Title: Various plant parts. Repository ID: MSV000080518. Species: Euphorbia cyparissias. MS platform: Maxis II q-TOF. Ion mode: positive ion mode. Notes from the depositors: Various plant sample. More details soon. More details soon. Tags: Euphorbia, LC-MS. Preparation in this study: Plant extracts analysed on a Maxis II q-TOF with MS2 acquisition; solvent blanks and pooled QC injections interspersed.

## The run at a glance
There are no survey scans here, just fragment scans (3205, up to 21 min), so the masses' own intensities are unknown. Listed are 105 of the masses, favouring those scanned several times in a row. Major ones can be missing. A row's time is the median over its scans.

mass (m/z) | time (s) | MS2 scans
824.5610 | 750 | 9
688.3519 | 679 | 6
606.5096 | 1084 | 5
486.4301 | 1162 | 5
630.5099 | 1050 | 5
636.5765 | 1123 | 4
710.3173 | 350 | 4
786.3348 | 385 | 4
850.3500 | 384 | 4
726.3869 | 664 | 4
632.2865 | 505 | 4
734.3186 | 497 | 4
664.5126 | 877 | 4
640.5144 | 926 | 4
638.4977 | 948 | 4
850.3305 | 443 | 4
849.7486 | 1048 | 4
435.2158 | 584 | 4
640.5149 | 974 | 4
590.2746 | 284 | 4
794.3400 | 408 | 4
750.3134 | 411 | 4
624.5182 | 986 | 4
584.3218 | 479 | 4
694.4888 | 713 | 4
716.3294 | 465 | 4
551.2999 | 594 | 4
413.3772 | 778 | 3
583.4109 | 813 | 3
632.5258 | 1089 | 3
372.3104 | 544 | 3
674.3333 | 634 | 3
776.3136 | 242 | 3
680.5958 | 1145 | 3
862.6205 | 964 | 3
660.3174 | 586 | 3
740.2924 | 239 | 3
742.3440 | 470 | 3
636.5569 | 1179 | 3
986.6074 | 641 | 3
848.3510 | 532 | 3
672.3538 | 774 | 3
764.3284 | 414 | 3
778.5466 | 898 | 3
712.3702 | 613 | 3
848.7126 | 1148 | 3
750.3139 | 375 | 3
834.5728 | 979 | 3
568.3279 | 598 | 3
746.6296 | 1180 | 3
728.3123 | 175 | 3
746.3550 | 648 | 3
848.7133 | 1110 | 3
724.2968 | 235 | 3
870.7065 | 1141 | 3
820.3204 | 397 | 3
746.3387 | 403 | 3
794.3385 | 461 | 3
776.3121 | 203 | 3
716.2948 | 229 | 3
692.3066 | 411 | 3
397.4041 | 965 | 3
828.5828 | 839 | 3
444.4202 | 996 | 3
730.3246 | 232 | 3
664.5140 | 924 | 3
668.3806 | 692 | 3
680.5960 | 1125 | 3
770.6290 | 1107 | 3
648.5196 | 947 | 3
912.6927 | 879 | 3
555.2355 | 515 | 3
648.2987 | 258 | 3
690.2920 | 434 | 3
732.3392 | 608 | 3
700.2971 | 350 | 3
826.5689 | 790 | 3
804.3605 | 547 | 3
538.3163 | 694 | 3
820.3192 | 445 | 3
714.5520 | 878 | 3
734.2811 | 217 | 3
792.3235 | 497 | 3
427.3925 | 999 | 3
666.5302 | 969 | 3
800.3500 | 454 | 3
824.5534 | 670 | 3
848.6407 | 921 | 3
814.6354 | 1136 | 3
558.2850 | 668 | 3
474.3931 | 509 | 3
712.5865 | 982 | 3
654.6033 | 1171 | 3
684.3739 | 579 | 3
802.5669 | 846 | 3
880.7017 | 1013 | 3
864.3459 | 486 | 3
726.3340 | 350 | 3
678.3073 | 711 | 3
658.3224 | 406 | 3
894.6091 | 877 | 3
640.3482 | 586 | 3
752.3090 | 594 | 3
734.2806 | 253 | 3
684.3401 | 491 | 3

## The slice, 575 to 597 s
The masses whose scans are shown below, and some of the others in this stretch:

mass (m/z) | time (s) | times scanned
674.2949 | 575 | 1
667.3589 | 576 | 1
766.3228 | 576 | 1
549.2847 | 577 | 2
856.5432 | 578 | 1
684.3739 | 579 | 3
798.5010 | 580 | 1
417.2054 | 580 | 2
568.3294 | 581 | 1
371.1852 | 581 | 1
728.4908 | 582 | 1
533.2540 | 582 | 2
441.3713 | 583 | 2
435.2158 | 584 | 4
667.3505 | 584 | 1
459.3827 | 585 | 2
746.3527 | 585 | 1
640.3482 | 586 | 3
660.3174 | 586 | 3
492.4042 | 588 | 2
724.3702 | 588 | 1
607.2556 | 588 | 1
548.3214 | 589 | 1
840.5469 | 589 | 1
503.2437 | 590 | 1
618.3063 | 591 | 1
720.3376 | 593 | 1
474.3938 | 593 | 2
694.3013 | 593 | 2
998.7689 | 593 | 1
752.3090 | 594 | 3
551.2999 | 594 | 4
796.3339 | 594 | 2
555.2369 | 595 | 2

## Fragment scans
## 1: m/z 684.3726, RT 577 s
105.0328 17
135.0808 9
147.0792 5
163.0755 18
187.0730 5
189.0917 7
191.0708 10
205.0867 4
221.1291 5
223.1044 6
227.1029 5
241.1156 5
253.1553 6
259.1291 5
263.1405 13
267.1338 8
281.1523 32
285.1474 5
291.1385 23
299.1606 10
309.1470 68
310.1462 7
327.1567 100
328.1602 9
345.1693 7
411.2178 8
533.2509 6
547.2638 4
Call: Likely formula C38H50O10 ([M+NH4]+, ion C38H54NO10+). (p = 0.98). Class: Prenol lipids.
Fragment ions:
  m/z 105.0328 C7H5O+
  m/z 135.0808 C9H11O+
  m/z 147.0792 C10H11O+
  m/z 163.0755 C10H11O2+
  m/z 189.0917 C12H13O2+
  m/z 191.0708 C11H11O3+
  m/z 205.0867 C12H13O3+
  m/z 281.1523 C19H21O2+
  m/z 285.1474 C18H21O3+
  m/z 291.1385 C20H19O2+
  m/z 309.1470 C20H21O3+
  m/z 310.1462 C19H20NO3+
  m/z 327.1567 C20H23O4+
  m/z 345.1693 C20H25O5+
  m/z 411.2178 C25H31O5+

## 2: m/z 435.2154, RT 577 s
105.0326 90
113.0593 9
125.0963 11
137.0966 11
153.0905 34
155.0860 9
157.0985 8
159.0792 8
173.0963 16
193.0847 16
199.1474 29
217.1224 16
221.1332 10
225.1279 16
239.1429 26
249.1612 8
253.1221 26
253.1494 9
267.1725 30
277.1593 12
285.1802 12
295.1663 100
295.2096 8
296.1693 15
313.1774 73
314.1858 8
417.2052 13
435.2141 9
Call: The ion is C27H31O5+. (p = 0.98).
Fragment ions:
  m/z 105.0326 C7H5O+
  m/z 113.0593 C6H9O2+
  m/z 125.0963 C8H13O+
  m/z 137.0966 C9H13O+
  m/z 153.0905 C9H13O2+
  m/z 155.0860 C12H11+
  m/z 159.0792 C11H11O+
  m/z 173.0963 C12H13O+
  m/z 193.0847 C11H13O3+
  m/z 199.1474 C15H19+
  m/z 217.1224 C14H17O2+
  m/z 221.1332 C17H17+
  m/z 225.1279 C16H17O+
  m/z 239.1429 C17H19O+
  m/z 253.1221 C17H17O2+
  m/z 267.1725 C19H23O+
  m/z 277.1593 C20H21O+
  m/z 313.1774 C20H25O3+
  m/z 417.2052 C27H29O4+ (H2O lost)
  m/z 435.2141 precursor

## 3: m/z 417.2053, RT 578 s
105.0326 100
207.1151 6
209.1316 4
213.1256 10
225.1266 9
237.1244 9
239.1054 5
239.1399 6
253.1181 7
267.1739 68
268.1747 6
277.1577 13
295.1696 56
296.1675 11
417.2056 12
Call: The ion is C27H29O4+. (p = 0.95).
Fragment ions:
  m/z 105.0326 C7H5O+
  m/z 209.1316 C16H17+
  m/z 225.1266 C16H17O+
  m/z 239.1054 C16H15O2+
  m/z 267.1739 C19H23O+
  m/z 277.1577 C20H21O+
  m/z 295.1696 C20H23O2+
  m/z 417.2056 precursor

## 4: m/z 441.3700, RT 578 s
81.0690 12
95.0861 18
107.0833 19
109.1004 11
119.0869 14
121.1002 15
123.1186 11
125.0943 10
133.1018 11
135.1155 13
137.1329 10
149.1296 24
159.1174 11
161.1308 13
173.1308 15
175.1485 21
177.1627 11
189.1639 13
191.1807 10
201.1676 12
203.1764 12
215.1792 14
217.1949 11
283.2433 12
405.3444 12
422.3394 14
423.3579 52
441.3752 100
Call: The ion is C30H49O2+.

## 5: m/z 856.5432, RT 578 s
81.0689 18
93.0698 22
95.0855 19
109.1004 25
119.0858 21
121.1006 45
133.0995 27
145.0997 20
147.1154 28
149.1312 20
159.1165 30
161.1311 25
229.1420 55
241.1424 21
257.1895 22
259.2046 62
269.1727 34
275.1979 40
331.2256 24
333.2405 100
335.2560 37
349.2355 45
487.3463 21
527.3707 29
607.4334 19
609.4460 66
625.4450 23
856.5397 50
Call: Small ions: 159.1165 C12H15+, 119.0858 C9H11+, 95.0855 C7H11+, 93.0698 C7H9+. Formula: undetermined. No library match.

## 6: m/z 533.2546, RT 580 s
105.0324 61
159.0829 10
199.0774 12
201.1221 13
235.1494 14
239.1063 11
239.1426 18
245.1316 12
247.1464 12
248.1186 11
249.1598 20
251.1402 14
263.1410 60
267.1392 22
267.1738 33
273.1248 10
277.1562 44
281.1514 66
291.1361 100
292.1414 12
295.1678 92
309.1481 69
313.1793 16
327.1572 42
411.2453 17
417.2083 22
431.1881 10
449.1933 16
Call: Best ion formula, uncertain: C32H37O7+. (p = 0.51).
Fragment ions:
  m/z 105.0324 C7H5O+
  m/z 235.1494 C18H19+
  m/z 239.1063 C16H15O2+
  m/z 239.1426 C17H19O+
  m/z 245.1316 C19H17+
  m/z 247.1464 C19H19+
  m/z 248.1186 C18H16O+•
  m/z 263.1410 C19H19O+
  m/z 267.1392 C18H19O2+
  m/z 267.1738 C19H23O+
  m/z 281.1514 C19H21O2+
  m/z 291.1361 C20H19O2+
  m/z 295.1678 C20H23O2+
  m/z 309.1481 C20H21O3+
  m/z 313.1793 C20H25O3+
  m/z 327.1572 C20H23O4+
  m/z 417.2083 C27H29O4+
  m/z 431.1881 C27H27O5+
  m/z 449.1933 C27H29O6+ (C5H8O lost)

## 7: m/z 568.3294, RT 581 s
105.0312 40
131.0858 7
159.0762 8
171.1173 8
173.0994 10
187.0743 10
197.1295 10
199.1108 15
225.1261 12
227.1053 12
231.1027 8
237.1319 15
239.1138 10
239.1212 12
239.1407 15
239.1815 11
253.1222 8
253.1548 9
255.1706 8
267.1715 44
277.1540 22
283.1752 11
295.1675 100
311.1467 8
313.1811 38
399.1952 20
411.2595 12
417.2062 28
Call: Best ion formula, uncertain: C33H46NO7+. This ion alone may not settle the call. (p = 0.63).
Fragment ions:
  m/z 131.0858 C10H11+
  m/z 171.1173 C13H15+
  m/z 187.0743 C12H11O2+
  m/z 199.1108 C14H15O+
  m/z 225.1261 C16H17O+
  m/z 227.1053 C15H15O2+
  m/z 231.1027 C14H15O3+
  m/z 237.1319 C10H21O6+
  m/z 239.1138 C9H19O7+
  m/z 253.1222 C17H17O2+
  m/z 283.1752 C12H27O7+
  m/z 295.1675 C20H23O2+
  m/z 311.1467 C16H23O6+
  m/z 313.1811 C20H25O3+
  m/z 411.2595 C22H37NO6+•

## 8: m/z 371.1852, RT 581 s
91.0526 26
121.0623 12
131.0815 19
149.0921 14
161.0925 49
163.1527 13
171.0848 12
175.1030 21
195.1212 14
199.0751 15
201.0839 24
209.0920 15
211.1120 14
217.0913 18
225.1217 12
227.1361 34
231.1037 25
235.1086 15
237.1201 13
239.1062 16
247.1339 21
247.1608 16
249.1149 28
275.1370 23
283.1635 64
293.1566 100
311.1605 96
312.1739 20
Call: The ion is C22H27O5+. Possibly formed in the source. Much of the strong signal is not assigned to this ion.

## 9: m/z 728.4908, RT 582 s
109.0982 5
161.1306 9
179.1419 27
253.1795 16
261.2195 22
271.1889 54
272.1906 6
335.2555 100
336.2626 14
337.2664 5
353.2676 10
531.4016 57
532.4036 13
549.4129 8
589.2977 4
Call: Best ion formula, uncertain: C39H70NO11+. This scan alone may not settle the call. (p = 0.62).
Fragment ions:
  m/z 179.1419 C12H19O+
  m/z 253.1795 C15H25O3+
  m/z 261.2195 C18H29O+
  m/z 271.1889 C15H27O4+
  m/z 335.2555 C21H35O3+
  m/z 353.2676 C21H37O4+
  m/z 531.4016 C33H55O5+
  m/z 549.4129 C33H57O6+

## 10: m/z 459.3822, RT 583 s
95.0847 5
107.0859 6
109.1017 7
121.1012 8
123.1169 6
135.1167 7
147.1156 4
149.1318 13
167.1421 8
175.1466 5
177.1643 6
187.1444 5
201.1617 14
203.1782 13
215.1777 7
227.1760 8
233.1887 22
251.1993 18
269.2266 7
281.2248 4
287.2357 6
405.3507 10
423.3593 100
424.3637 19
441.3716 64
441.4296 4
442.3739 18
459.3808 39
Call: Likely formula C30H50O3 ([M+H]+, ion C30H51O3+). (p = 0.98).
Fragment ions:
  m/z 95.0847 C7H11+
  m/z 107.0859 C8H11+
  m/z 109.1017 C8H13+
  m/z 121.1012 C9H13+
  m/z 123.1169 C9H15+
  m/z 135.1167 C10H15+
  m/z 147.1156 C11H15+
  m/z 149.1318 C11H17+
  m/z 167.1421 C11H19O+
  m/z 177.1643 C13H21+
  m/z 203.1782 C15H23+
  m/z 215.1777 C16H23+
  m/z 233.1887 C16H25O+
  m/z 251.1993 C16H27O2+
  m/z 269.2266 C20H29+
  m/z 287.2357 C20H31O+
  m/z 405.3507 C30H45+ (3 H2O lost)
  m/z 423.3593 C30H47O+ (2 H2O lost)
  m/z 441.3716 C30H49O2+ (H2O lost)
  m/z 459.3808 precursor

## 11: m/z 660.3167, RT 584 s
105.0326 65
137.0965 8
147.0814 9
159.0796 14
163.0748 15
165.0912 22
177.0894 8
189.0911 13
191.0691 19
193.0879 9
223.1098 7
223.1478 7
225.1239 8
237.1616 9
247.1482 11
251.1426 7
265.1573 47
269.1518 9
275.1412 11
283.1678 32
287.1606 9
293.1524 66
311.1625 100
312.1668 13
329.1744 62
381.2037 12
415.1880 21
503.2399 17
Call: Likely formula C38H42O9 ([M+NH4]+, ion C38H46NO9+). (p = 0.98). Class: Prenol lipids.
Fragment ions:
  m/z 105.0326 C7H5O+
  m/z 137.0965 C9H13O+
  m/z 147.0814 C10H11O+
  m/z 159.0796 C11H11O+
  m/z 163.0748 C10H11O2+
  m/z 165.0912 C10H13O2+
  m/z 189.0911 C12H13O2+
  m/z 191.0691 C11H11O3+
  m/z 223.1478 C17H19+
  m/z 247.1482 C19H19+
  m/z 251.1426 C18H19O+
  m/z 265.1573 C19H21O+
  m/z 269.1518 C18H21O2+
  m/z 275.1412 C20H19O+
  m/z 283.1678 C19H23O2+
  m/z 293.1524 C20H21O2+
  m/z 311.1625 C20H23O3+
  m/z 329.1744 C20H25O4+
  m/z 381.2037 C24H29O4+
  m/z 415.1880 C27H27O4+
  m/z 503.2399 C31H35O6+

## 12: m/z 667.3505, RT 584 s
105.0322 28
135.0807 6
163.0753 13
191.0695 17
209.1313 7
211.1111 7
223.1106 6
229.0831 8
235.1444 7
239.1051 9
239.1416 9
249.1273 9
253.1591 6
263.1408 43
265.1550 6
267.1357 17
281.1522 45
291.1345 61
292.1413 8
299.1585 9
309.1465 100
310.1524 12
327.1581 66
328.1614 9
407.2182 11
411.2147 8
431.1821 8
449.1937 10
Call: Best ion formula, uncertain: C38H51O10+. This ion alone may not settle the call. (p = 0.63).
Fragment ions:
  m/z 135.0807 C9H11O+
  m/z 163.0753 C10H11O2+
  m/z 191.0695 C11H11O3+
  m/z 209.1313 C16H17+
  m/z 211.1111 C15H15O+
  m/z 223.1106 C16H15O+
  m/z 239.1051 C16H15O2+
  m/z 239.1416 C17H19O+
  m/z 249.1273 C18H17O+
  m/z 253.1591 C18H21O+
  m/z 281.1522 C19H21O2+
  m/z 309.1465 C20H21O3+
  m/z 327.1581 C20H23O4+
  m/z 411.2147 C25H31O5+
  m/z 431.1821 C27H27O5+
  m/z 449.1937 C27H29O6+

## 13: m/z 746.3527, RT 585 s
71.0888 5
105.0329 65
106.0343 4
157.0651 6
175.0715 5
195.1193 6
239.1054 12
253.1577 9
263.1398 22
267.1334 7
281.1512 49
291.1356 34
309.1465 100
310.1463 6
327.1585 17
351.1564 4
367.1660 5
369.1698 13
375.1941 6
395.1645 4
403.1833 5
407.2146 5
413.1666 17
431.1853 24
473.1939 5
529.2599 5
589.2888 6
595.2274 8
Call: Likely formula C42H48O11 ([M+NH4]+, ion C42H52NO11+). (p = 0.96).
Fragment ions:
  m/z 105.0329 C7H5O+
  m/z 157.0651 C11H9O+
  m/z 239.1054 C16H15O2+
  m/z 253.1577 C18H21O+
  m/z 309.1465 C20H21O3+
  m/z 327.1585 C20H23O4+
  m/z 351.1564 C22H23O4+
  m/z 369.1698 C22H25O5+
  m/z 375.1941 C25H27O3+
  m/z 395.1645 C27H23O3+
  m/z 413.1666 C19H27NO9+•
  m/z 431.1853 C27H27O5+
  m/z 473.1939 C29H29O6+
  m/z 529.2599 C33H37O6+

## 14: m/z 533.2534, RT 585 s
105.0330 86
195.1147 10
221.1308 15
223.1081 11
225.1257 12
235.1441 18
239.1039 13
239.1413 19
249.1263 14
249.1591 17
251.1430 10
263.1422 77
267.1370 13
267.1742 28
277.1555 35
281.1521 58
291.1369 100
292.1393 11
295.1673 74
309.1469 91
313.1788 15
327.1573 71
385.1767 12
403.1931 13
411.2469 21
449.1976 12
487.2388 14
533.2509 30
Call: Best ion formula, uncertain: C32H37O7+. (p = 0.51).
Fragment ions:
  m/z 105.0330 C7H5O+
  m/z 221.1308 C17H17+
  m/z 225.1257 C16H17O+
  m/z 239.1413 C17H19O+
  m/z 249.1263 C18H17O+
  m/z 251.1430 C18H19O+
  m/z 263.1422 C19H19O+
  m/z 267.1370 C18H19O2+
  m/z 267.1742 C19H23O+
  m/z 281.1521 C19H21O2+
  m/z 291.1369 C20H19O2+
  m/z 295.1673 C20H23O2+
  m/z 309.1469 C20H21O3+
  m/z 313.1788 C20H25O3+
  m/z 327.1573 C20H23O4+
  m/z 403.1931 C26H27O4+
  m/z 449.1976 C27H29O6+ (C5H8O lost)
  m/z 533.2509 precursor

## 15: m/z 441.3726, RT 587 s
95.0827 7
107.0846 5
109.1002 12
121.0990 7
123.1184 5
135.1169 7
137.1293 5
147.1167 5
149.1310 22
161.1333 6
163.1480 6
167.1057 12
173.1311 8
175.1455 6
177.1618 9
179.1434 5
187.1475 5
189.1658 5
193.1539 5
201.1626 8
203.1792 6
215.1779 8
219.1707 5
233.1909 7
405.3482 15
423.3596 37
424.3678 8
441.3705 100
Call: Likely formula C30H48O2 ([M+H]+, ion C30H49O2+). (p = 0.84).
Fragment ions:
  m/z 107.0846 C8H11+
  m/z 109.1002 C8H13+
  m/z 135.1169 C10H15+
  m/z 147.1167 C11H15+
  m/z 161.1333 C12H17+
  m/z 163.1480 C12H19+
  m/z 167.1057 C10H15O2+
  m/z 173.1311 C13H17+
  m/z 179.1434 C12H19O+
  m/z 187.1475 C14H19+
  m/z 201.1626 C15H21+
  m/z 203.1792 C15H23+
  m/z 215.1779 C16H23+
  m/z 233.1909 C16H25O+
  m/z 423.3596 C30H47O+ (H2O lost)
  m/z 424.3678 C30H48O+•
  m/z 441.3705 precursor
Structure candidates, most likely first:
  Canophyllal, CC1C(=O)CCC2C1(C)CCC1C2(C)CCC2(C)C3CC(C)(C)CCC3(C=O)CCC12C as [M+H]+ 0.06
  allobetulone, CC1(C)CCC23CCC4(C)C(CCC5C6(C)CCC(=O)C(C)(C)C6CCC54C)C2C1OC3 as [M+H]+ 0.05
  Protopanaxatriol, CC(C)=CCCC(C)(O)C1CCC2(C)C1C(O)CC1C3(C)CCC(O)C(C)(C)C3C(O)CC12C as [M+H-2H2O]+ 0.03
  something else 0.86

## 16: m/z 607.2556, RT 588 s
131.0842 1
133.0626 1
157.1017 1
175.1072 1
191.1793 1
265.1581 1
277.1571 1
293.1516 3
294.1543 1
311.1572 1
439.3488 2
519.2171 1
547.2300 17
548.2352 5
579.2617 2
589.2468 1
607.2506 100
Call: Best ion formula, uncertain: C35H35N4O6+. This scan alone may not settle the call. (p = 0.80).
Fragment ions:
  m/z 157.1017 C12H13+
  m/z 175.1072 C7H15N2O3+
  m/z 191.1793 C14H23+
  m/z 265.1581 C19H21O+
  m/z 547.2300 C33H31N4O4+ (C2H4O2 lost)
  m/z 579.2617 C34H35N4O5+ (CO lost)
  m/z 589.2468 C35H33N4O5+ (H2O lost)
  m/z 607.2506 precursor

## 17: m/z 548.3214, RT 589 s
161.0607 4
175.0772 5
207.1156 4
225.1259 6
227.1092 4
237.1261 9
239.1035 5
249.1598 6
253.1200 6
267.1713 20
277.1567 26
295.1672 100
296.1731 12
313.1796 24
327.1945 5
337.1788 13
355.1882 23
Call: Likely formula C30H42O8 ([M+NH4]+, ion C30H46NO8+). (p = 0.80). Class: Prenol lipids.
Fragment ions:
  m/z 161.0607 C10H9O2+
  m/z 207.1156 C16H15+
  m/z 225.1259 C16H17O+
  m/z 237.1261 C17H17O+
  m/z 277.1567 C20H21O+
  m/z 295.1672 C20H23O2+
  m/z 313.1796 C20H25O3+
  m/z 327.1945 C21H27O3+
  m/z 355.1882 C22H27O4+

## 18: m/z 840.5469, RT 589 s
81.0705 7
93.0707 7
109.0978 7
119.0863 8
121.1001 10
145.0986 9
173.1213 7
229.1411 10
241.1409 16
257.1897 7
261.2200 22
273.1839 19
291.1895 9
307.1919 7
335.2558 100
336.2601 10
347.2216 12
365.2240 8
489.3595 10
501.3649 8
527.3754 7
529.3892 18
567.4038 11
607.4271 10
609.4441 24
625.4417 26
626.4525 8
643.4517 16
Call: Small ions: 119.0863 C9H11+, 93.0707 C7H9+, 81.0705 C6H9+. Formula: undetermined. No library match.

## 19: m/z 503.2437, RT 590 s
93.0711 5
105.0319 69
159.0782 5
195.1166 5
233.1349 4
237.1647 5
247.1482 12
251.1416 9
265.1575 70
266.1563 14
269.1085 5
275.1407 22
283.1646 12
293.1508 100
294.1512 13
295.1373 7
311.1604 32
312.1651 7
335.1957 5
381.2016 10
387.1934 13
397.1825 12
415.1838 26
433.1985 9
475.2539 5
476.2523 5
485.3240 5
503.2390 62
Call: Best ion formula, uncertain: C31H35O6+. This scan alone may not settle the call.

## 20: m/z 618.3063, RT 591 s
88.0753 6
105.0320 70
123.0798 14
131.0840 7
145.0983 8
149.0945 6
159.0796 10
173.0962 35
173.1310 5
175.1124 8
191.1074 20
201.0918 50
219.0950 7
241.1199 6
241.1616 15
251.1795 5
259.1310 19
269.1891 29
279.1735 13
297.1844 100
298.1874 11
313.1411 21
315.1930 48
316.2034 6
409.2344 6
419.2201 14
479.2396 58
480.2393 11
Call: Tentatively CC(=O)OC12CC(C)C(OC(=O)c3ccccc3)C1C=C(C)C(OC(=O)c1ccccc1)CC(=O)C(C)(C)C=CC(C)C2=O or a related isomer (C36H40O8, [M+NH4]+). (p = 0.57). Class: Prenol lipids.
Fragment ions:
  m/z 123.0798 C8H11O+
  m/z 159.0796 C11H11O+
  m/z 173.0962 C12H13O+
  m/z 175.1124 C12H15O+
  m/z 191.1074 C12H15O2+
  m/z 201.0918 C13H13O2+
  m/z 251.1795 C19H23+
  m/z 259.1310 C16H19O3+
  m/z 269.1891 C19H25O+
  m/z 279.1735 C20H23O+
  m/z 297.1844 C20H25O2+
  m/z 313.1411 C19H21O4+
  m/z 315.1930 C20H27O3+
  m/z 409.2344 C26H33O4+
  m/z 419.2201 C27H31O4+
  m/z 479.2396 C29H35O6+
  m/z 480.2393 C28H34NO6+
Structure candidates for C36H40O8 [M+NH4]+, most likely first:
  CC(=O)OC12CC(C)C(OC(=O)c3ccccc3)C1C=C(C)C(OC(=O)c1ccccc1)CC(=O)C(C)(C)C=CC(C)C2=O 0.49
  something else 0.51

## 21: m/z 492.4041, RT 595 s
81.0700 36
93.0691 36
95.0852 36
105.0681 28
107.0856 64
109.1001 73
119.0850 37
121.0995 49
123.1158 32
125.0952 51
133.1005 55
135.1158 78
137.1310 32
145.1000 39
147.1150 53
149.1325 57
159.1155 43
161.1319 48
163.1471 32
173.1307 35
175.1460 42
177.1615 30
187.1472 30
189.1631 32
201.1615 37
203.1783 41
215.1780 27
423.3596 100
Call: Likely formula C30H50O4 ([M+NH4]+, ion C30H54NO4+). (p = 0.91).
Fragment ions:
  m/z 81.0700 C6H9+
  m/z 93.0691 C7H9+
  m/z 95.0852 C7H11+
  m/z 107.0856 C8H11+
  m/z 109.1001 C8H13+
  m/z 119.0850 C9H11+
  m/z 123.1158 C9H15+
  m/z 125.0952 C8H13O+
  m/z 133.1005 C10H13+
  m/z 135.1158 C10H15+
  m/z 145.1000 C11H13+
  m/z 149.1325 C11H17+
  m/z 159.1155 C12H15+
  m/z 161.1319 C12H17+
  m/z 163.1471 C12H19+
  m/z 187.1472 C14H19+
  m/z 189.1631 C14H21+
  m/z 203.1783 C15H23+
  m/z 215.1780 C16H23+

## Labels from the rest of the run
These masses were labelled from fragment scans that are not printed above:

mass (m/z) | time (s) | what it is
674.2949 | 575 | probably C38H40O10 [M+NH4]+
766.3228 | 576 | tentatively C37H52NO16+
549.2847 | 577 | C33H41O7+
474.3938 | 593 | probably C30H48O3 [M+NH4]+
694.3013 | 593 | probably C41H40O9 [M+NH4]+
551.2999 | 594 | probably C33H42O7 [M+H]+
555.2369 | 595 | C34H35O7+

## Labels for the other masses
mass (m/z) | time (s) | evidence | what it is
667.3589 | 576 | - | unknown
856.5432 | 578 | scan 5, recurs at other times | unknown (perhaps background, or a peak's tail)
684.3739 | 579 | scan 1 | probably C38H50O10 [M+NH4]+
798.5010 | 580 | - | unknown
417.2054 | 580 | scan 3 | C27H29O4+
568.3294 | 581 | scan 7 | tentatively C33H46NO7+
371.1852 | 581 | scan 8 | probably C22H27O5+ (the spectrum may be mixed)
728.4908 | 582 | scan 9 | tentatively C39H70NO11+
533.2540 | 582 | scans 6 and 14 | tentatively C32H37O7+
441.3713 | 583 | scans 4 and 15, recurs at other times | probably C30H48O2 [M+H]+ (perhaps background, or a peak's tail)
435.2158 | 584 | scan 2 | C27H31O5+
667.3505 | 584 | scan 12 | tentatively C38H51O10+
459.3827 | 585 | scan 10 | probably C30H50O3 [M+H]+
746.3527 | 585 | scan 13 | probably C42H48O11 [M+NH4]+
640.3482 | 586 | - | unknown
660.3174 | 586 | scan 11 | probably C38H42O9 [M+NH4]+
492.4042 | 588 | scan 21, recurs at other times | probably C30H50O4 [M+NH4]+ (perhaps background, or a peak's tail)
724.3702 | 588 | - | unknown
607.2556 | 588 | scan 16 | tentatively C35H35N4O6+
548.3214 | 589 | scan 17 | probably C30H42O8 [M+NH4]+
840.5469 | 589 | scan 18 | unknown
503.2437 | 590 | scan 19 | tentatively C31H35O6+
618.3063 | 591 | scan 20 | tentatively CC(=O)OC12CC(C)C(OC(=O)c3ccccc3)C1C=C(C)C(OC(=O)c1ccccc1)CC(=O)C(C)(C)C=CC(C)C2=O or an isomer, C36H40O8 [M+NH4]+
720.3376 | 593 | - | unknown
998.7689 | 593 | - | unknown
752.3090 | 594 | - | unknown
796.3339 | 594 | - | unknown